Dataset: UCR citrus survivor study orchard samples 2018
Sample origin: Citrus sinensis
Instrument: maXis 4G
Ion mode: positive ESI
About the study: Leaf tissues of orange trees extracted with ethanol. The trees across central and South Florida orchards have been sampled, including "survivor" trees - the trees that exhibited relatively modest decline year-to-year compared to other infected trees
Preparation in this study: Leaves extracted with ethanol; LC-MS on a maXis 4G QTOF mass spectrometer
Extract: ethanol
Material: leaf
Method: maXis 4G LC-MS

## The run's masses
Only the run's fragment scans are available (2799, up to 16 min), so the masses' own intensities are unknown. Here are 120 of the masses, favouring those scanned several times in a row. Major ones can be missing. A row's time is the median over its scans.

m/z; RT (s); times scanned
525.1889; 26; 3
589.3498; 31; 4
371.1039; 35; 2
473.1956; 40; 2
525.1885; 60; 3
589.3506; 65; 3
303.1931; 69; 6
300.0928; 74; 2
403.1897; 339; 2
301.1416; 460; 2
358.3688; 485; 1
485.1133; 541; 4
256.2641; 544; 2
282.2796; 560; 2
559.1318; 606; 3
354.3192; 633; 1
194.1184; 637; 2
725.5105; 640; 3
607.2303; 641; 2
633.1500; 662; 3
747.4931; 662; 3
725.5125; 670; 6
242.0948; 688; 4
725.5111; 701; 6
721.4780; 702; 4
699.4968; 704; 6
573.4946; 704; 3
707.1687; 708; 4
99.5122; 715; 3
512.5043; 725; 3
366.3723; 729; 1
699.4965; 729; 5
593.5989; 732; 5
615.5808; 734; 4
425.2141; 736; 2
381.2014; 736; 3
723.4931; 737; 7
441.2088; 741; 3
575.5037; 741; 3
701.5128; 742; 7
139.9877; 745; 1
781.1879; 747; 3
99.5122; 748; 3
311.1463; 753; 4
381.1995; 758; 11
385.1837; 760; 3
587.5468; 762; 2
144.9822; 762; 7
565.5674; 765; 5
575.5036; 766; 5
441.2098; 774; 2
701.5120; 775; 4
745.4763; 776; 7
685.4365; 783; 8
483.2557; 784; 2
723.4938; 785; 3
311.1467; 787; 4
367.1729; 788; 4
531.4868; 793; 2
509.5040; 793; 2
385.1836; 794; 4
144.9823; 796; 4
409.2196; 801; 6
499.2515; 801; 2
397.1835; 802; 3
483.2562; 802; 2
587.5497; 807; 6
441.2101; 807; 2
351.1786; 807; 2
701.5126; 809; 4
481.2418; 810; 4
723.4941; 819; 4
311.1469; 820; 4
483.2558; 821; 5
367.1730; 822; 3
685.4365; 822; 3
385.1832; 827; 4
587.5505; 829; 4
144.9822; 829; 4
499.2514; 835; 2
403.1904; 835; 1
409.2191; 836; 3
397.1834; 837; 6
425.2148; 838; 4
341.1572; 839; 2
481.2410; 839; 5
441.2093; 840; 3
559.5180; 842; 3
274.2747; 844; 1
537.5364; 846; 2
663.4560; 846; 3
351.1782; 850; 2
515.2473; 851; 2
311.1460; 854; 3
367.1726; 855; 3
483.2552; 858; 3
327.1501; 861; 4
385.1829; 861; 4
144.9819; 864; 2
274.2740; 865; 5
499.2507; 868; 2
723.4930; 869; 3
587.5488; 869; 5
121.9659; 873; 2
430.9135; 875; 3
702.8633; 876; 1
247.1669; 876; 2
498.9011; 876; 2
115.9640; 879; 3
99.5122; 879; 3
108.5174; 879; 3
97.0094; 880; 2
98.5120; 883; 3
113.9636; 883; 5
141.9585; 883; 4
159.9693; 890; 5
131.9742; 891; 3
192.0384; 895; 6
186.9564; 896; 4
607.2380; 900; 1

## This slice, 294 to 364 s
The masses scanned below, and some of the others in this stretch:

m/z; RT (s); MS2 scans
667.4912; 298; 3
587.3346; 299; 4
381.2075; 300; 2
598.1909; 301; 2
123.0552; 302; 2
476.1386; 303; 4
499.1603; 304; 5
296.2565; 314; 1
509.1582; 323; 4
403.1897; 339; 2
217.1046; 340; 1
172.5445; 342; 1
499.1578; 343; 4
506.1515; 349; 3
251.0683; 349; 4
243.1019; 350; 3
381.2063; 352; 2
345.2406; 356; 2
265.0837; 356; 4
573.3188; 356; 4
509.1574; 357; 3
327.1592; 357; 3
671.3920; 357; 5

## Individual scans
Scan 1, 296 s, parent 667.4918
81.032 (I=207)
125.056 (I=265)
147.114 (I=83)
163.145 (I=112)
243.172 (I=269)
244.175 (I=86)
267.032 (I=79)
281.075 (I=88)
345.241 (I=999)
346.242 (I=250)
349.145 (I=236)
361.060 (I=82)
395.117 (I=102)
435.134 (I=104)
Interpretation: Tentative composition C40H68NaO6+.
Assigned peaks: 243.172 C15H24NaO+; 81.032 C3H6NaO+

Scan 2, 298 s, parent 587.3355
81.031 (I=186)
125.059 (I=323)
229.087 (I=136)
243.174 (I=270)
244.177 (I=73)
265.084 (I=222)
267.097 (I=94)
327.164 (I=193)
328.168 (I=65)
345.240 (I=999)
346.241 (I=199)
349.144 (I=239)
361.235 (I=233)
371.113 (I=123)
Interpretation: Ion C35H48NaO6+, likely [M+Na]+ of C35H48O6; structure open. A better scan would help confirm this.
Assigned peaks: 361.235 C20H34NaO4+; 349.144 C22H21O4+; 345.240 C20H34NaO3+; 265.084 C15H14NaO3+; 243.174 C17H23O+; 229.087 C14H13O3+; 125.059 C7H9O2+; 81.031 C3H6NaO+

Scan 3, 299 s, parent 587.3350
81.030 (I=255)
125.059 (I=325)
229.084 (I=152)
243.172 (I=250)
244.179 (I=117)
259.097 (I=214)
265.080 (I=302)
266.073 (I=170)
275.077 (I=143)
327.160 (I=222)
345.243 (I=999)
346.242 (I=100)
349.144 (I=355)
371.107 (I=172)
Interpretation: Ion C35H48NaO6+, likely [M+Na]+ of C35H48O6; structure open.
Assigned peaks: 349.144 C22H21O4+; 345.243 C22H33O3+; 327.160 C20H23O4+; 259.097 C15H15O4+; 243.172 C15H24NaO+; 229.084 C12H14NaO3+; 125.059 C7H9O2+; 81.030 C3H6NaO+

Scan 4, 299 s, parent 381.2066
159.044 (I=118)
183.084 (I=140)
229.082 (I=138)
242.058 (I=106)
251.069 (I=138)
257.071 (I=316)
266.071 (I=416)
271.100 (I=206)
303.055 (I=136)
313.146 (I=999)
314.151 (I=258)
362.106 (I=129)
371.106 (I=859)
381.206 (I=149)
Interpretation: Tentative composition C24H29O4+. A better scan would help confirm this. Much of the strong signal is not assigned to this ion.

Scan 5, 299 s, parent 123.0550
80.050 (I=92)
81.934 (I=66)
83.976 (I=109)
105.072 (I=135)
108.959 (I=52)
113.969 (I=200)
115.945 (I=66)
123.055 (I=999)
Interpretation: Tentative composition C6H7N2O+. A better scan would help confirm this.

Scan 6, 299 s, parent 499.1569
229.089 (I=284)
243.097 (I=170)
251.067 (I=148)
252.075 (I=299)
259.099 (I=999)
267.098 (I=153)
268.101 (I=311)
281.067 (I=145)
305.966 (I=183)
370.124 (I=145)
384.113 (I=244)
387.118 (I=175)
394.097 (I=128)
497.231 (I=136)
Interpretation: Tentative formulas, best first: C21H27N2O12+ 0.10.

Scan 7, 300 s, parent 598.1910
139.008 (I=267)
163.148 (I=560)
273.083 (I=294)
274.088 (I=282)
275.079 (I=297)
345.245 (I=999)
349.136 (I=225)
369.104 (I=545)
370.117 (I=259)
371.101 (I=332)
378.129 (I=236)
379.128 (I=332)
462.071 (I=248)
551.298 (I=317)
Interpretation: Fragments with one fitting formula: 163.148 C12H19+.

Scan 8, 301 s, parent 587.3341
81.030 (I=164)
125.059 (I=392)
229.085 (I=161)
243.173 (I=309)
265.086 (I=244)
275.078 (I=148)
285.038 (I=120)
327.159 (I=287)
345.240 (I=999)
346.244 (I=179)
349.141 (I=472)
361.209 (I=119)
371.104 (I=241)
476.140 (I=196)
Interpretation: Ion C35H48NaO6+, likely [M+Na]+ of C35H48O6; structure open.
Assigned peaks: 349.141 C20H22NaO4+; 345.240 C20H34NaO3+; 327.159 C20H23O4+; 285.038 C13H10NaO6+; 265.086 C17H13O3+; 229.085 C12H14NaO3+; 125.059 C7H9O2+

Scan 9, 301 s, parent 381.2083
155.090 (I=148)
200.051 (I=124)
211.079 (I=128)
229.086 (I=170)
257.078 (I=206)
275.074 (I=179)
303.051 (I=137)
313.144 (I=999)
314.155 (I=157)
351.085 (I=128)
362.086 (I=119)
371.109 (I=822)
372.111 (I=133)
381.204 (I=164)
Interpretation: Tentative composition C24H29O4+. A better scan would help confirm this. Much of the strong signal is not assigned to this ion.

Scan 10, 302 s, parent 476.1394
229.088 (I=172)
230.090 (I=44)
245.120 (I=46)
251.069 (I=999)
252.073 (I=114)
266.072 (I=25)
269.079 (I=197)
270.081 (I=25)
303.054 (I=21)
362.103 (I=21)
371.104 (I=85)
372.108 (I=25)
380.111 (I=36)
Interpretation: No confident match or formula.

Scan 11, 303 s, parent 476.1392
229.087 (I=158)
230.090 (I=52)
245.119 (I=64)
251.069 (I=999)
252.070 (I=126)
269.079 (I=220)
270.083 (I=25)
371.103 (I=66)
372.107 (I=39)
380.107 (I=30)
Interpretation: Not annotated.

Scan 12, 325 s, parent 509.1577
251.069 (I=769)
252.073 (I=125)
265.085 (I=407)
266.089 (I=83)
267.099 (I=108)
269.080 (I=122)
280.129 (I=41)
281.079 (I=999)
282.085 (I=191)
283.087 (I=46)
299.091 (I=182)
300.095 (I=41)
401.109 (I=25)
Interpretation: Ion C29H26NaO7+, likely [M+Na]+ of C29H26O7; structure open.
Assigned peaks: 281.079 C15H14NaO4+; 267.099 C15H16NaO3+; 251.069 C14H12NaO3+

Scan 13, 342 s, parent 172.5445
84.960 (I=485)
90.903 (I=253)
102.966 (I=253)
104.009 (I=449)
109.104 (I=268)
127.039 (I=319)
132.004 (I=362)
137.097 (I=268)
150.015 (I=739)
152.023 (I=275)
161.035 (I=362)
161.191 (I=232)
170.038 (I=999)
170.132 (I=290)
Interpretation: Unassigned.

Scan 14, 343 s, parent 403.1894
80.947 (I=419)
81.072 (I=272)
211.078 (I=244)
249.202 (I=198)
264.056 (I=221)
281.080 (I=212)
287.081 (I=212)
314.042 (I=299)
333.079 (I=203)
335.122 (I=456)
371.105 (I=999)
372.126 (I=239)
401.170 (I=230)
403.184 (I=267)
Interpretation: Tentative composition C24H28NaO4+. Another ion of the same compound would help confirm this. Much of the strong signal is not assigned to this ion.

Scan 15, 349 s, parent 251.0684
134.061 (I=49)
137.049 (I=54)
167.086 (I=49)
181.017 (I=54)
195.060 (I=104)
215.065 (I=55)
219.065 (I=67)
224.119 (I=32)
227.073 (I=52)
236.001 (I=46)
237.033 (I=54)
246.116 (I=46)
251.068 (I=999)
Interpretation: The ion is C14H12NaO3+. Another ion of the same compound would help confirm this.

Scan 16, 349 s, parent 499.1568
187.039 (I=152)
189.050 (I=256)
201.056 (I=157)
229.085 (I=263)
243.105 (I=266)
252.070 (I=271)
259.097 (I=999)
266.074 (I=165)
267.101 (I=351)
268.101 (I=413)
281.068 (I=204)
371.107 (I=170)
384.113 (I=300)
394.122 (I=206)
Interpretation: Tentative formulas, best first: C22H31N2O7S2+ 0.10.

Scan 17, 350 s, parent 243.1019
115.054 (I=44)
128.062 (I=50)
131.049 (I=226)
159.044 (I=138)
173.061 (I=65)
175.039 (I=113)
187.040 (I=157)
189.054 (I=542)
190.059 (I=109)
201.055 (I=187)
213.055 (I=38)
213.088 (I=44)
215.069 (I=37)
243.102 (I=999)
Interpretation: The ion is C15H15O3+.
Assigned peaks: 243.102 precursor; 213.055 C13H9O3+ (C2H6 lost); 201.055 C12H9O3+ (C3H6 lost); 187.040 C11H7O3+ (C4H8 lost); 175.039 C10H7O3+ (C5H8 lost); 159.044 C10H7O2+ (C5H8O lost); 131.049 C9H7O+; 115.054 C9H7+

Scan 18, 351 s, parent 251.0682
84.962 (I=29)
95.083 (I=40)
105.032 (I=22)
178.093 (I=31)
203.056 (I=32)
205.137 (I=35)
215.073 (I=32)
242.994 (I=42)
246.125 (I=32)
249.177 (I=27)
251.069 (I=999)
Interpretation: Tentative composition C14H12NaO3+. May be an in-source fragment.

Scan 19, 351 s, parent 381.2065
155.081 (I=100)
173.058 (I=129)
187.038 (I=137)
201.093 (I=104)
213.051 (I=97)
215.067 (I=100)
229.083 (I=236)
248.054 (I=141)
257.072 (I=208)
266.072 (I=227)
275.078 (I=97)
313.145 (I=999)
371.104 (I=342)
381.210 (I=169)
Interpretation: Tentative composition C24H29O4+. A better scan would help confirm this.

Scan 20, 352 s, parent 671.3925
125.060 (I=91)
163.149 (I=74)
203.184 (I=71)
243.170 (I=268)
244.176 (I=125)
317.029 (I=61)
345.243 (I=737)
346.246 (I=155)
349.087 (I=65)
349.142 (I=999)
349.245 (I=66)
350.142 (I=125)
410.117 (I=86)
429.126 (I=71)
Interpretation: Tentatively COc1ccc(C23CCC(CN(C(=O)C4CCC(OC(=O)N5CC(O)C5)CC4)c4nccc(-c5cnn(C(C)C)c5)n4)(CC2)CC3)cc1C or a related isomer (C38H50N6O5, [M+H]+). A better scan would help confirm this.
Assigned peaks: 350.142 C24H18N2O+•; 349.245 C15H33N4O5+; 349.087 C24H13O3+; 345.243 C22H33O3+; 243.170 C12H23N2O3+; 163.149 C12H19+; 125.060 C7H9O2+

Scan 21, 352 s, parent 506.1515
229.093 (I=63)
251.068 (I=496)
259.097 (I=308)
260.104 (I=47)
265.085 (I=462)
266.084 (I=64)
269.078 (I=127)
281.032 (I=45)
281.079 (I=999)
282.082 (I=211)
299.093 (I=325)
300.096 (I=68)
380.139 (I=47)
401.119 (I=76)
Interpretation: Unassigned.

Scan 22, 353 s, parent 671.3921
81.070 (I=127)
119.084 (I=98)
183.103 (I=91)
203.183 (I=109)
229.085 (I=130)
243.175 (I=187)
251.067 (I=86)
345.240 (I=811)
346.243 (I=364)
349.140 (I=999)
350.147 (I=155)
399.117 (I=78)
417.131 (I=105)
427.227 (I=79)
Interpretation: Tentative composition C38H51N6O5+.
Assigned peaks: 427.227 C29H31O3+; 417.131 C21H17N6O4+; 350.147 C15H20N5O5+; 349.140 C18H17N6O2+; 243.175 C17H23O+; 81.070 C6H9+

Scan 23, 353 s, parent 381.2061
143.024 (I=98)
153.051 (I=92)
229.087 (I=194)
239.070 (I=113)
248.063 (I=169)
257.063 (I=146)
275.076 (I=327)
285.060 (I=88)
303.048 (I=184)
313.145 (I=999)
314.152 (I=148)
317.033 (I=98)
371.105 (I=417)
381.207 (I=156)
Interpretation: Tentative composition C24H29O4+.
Assigned peaks: 381.207 precursor; 314.152 C19H22O4+•; 313.145 C19H21O4+ (C5H8 lost); 239.070 C15H11O3+; 229.087 C14H13O3+

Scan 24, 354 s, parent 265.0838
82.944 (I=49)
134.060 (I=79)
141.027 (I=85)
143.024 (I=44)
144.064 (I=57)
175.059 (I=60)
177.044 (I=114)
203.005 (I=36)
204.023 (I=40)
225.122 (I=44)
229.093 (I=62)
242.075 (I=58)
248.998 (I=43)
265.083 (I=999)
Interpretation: The ion is C15H14NaO3+. Another ion of the same compound would help confirm this.

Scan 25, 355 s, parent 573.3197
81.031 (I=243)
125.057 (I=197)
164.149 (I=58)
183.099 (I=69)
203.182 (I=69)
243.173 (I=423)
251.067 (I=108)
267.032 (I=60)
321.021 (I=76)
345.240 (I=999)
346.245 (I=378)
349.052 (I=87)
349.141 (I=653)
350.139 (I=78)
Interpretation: Tentative composition C34H46NaO6+.
Assigned peaks: 349.141 C20H22NaO4+; 345.240 C20H34NaO3+; 251.067 C14H12NaO3+; 243.173 C15H24NaO+; 183.099 C8H16NaO3+; 125.057 C5H10NaO2+; 81.031 C3H6NaO+

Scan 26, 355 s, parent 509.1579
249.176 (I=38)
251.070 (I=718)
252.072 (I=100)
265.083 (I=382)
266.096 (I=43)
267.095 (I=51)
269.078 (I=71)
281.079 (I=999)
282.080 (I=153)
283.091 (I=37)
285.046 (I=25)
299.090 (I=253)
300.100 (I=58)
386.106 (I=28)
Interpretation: Ion C29H26NaO7+, likely [M+Na]+ of C29H26O7; structure open. A better scan would help confirm this.
Assigned peaks: 281.079 C15H14NaO4+; 269.078 C14H14NaO4+; 265.083 C15H14NaO3+; 251.070 C16H11O3+

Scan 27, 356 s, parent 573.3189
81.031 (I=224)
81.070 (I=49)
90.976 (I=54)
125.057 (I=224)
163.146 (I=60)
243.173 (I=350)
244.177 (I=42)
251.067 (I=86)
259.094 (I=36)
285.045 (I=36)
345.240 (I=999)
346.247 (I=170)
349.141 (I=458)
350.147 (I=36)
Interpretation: Tentative composition C34H46NaO6+.
Assigned peaks: 349.141 C20H22NaO4+; 345.240 C20H34NaO3+; 243.173 C15H24NaO+; 125.057 C5H10NaO2+; 81.070 C6H9+; 81.031 C3H6NaO+

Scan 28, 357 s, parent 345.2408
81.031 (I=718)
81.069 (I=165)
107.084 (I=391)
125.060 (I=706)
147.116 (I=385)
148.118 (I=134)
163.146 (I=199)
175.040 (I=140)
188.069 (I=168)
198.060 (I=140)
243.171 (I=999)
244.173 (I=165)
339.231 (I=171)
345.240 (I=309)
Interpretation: Tentative composition C20H34NaO3+.
Assigned peaks: 345.240 precursor; 243.171 C15H24NaO+; 147.116 C11H15+; 125.060 C7H9O2+; 81.031 C3H6NaO+

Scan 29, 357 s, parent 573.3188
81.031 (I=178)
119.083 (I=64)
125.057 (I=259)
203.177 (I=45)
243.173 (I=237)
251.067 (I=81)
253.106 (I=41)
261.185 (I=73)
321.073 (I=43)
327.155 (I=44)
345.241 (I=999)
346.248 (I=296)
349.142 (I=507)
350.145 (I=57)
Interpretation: Tentative composition C34H46NaO6+.
Assigned peaks: 321.073 C17H14NaO5+; 261.185 C17H25O2+; 251.067 C14H12NaO3+; 243.173 C15H24NaO+; 125.057 C5H10NaO2+; 81.031 C3H6NaO+

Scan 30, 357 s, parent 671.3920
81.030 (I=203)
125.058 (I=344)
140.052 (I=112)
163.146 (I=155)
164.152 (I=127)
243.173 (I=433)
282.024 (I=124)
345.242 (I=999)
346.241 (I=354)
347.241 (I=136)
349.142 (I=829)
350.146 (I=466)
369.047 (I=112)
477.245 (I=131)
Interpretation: Tentatively COc1ccc(C23CCC(CN(C(=O)C4CCC(OC(=O)N5CC(O)C5)CC4)c4nccc(-c5cnn(C(C)C)c5)n4)(CC2)CC3)cc1C or a related isomer (C38H50N6O5, [M+H]+).
Assigned peaks: 477.245 C33H33O3+; 350.146 C15H20N5O5+; 347.241 C14H31N6O4+; 346.241 C24H30N2+•; 125.058 C5H7N3O+•

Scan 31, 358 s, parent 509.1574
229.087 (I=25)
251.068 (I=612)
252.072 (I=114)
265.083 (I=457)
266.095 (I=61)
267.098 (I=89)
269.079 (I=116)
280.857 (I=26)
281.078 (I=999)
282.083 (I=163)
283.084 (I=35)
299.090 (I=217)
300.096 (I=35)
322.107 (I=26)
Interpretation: Ion C29H26NaO7+, likely [M+Na]+ of C29H26O7; structure open. A better scan would help confirm this.
Assigned peaks: 281.078 C15H14NaO4+; 269.079 C14H14NaO4+; 267.098 C15H16NaO3+; 265.083 C15H14NaO3+; 251.068 C14H12NaO3+

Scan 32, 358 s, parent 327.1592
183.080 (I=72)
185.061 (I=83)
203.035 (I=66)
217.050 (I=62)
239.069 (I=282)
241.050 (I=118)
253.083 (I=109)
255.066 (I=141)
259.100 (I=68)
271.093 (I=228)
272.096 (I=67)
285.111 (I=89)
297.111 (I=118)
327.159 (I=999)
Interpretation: The ion is C20H23O4+. A better scan would help confirm this.

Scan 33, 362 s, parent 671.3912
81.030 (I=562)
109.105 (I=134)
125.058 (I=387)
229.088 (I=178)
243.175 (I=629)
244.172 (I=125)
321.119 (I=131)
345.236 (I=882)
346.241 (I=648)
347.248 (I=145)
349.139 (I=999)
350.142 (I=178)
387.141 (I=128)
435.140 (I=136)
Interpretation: Tentative composition C38H51N6O5+.
Assigned peaks: 435.140 C21H19N6O5+; 387.141 C17H19N6O5+; 349.139 C18H17N6O2+; 347.248 C24H31N2+; 346.241 C24H30N2+•; 321.119 C14H17N4O5+; 243.175 C17H23O+; 229.088 C17H11N+•

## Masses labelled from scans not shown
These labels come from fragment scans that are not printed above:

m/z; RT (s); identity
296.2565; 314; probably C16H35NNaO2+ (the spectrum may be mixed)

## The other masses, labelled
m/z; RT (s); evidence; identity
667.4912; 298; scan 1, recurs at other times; tentatively C40H68NaO6+ (perhaps background, or a peak's tail)
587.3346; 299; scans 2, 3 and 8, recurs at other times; probably C35H48O6 [M+Na]+ (perhaps background, or a peak's tail)
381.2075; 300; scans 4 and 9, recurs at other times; tentatively C24H29O4+ (the spectrum may be mixed) (perhaps background, or a peak's tail)
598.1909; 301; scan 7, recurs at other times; no label (perhaps background, or a peak's tail)
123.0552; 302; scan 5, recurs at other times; tentatively C6H7N2O+ (perhaps background, or a peak's tail)
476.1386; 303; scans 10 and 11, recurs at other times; no label (perhaps background, or a peak's tail)
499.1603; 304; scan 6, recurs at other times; no label (perhaps background, or a peak's tail)
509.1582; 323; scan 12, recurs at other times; probably C29H26O7 [M+Na]+ (perhaps background, or a peak's tail)
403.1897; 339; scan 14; tentatively C24H28NaO4+ (the spectrum may be mixed)
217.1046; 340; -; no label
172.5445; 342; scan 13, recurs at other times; no label (perhaps background, or a peak's tail)
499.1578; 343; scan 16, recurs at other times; no label (perhaps background, or a peak's tail)
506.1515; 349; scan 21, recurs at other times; no label (perhaps background, or a peak's tail)
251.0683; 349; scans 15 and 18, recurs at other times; probably C14H12NaO3+ (perhaps background, or a peak's tail)
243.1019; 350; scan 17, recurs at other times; C15H15O3+ (perhaps background, or a peak's tail)
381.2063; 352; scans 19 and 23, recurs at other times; tentatively C24H29O4+ (perhaps background, or a peak's tail)
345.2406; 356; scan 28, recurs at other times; tentatively C20H34NaO3+ (perhaps background, or a peak's tail)
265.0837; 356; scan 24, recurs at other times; probably C15H14NaO3+ (perhaps background, or a peak's tail)
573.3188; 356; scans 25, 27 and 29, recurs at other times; tentatively C34H46NaO6+ (perhaps background, or a peak's tail)
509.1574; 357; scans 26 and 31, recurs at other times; probably C29H26O7 [M+Na]+ (perhaps background, or a peak's tail)
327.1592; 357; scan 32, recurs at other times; probably C20H23O4+ (perhaps background, or a peak's tail)
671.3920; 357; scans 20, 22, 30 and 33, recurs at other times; tentatively COc1ccc(C23CCC(CN(C(=O)C4CCC(OC(=O)N5CC(O)C5)CC4)c4nccc(-c5cnn(C(C)C)c5)n4)(CC2)CC3)cc1C or an isomer, C38H50N6O5 [M+H]+ (perhaps background, or a peak's tail)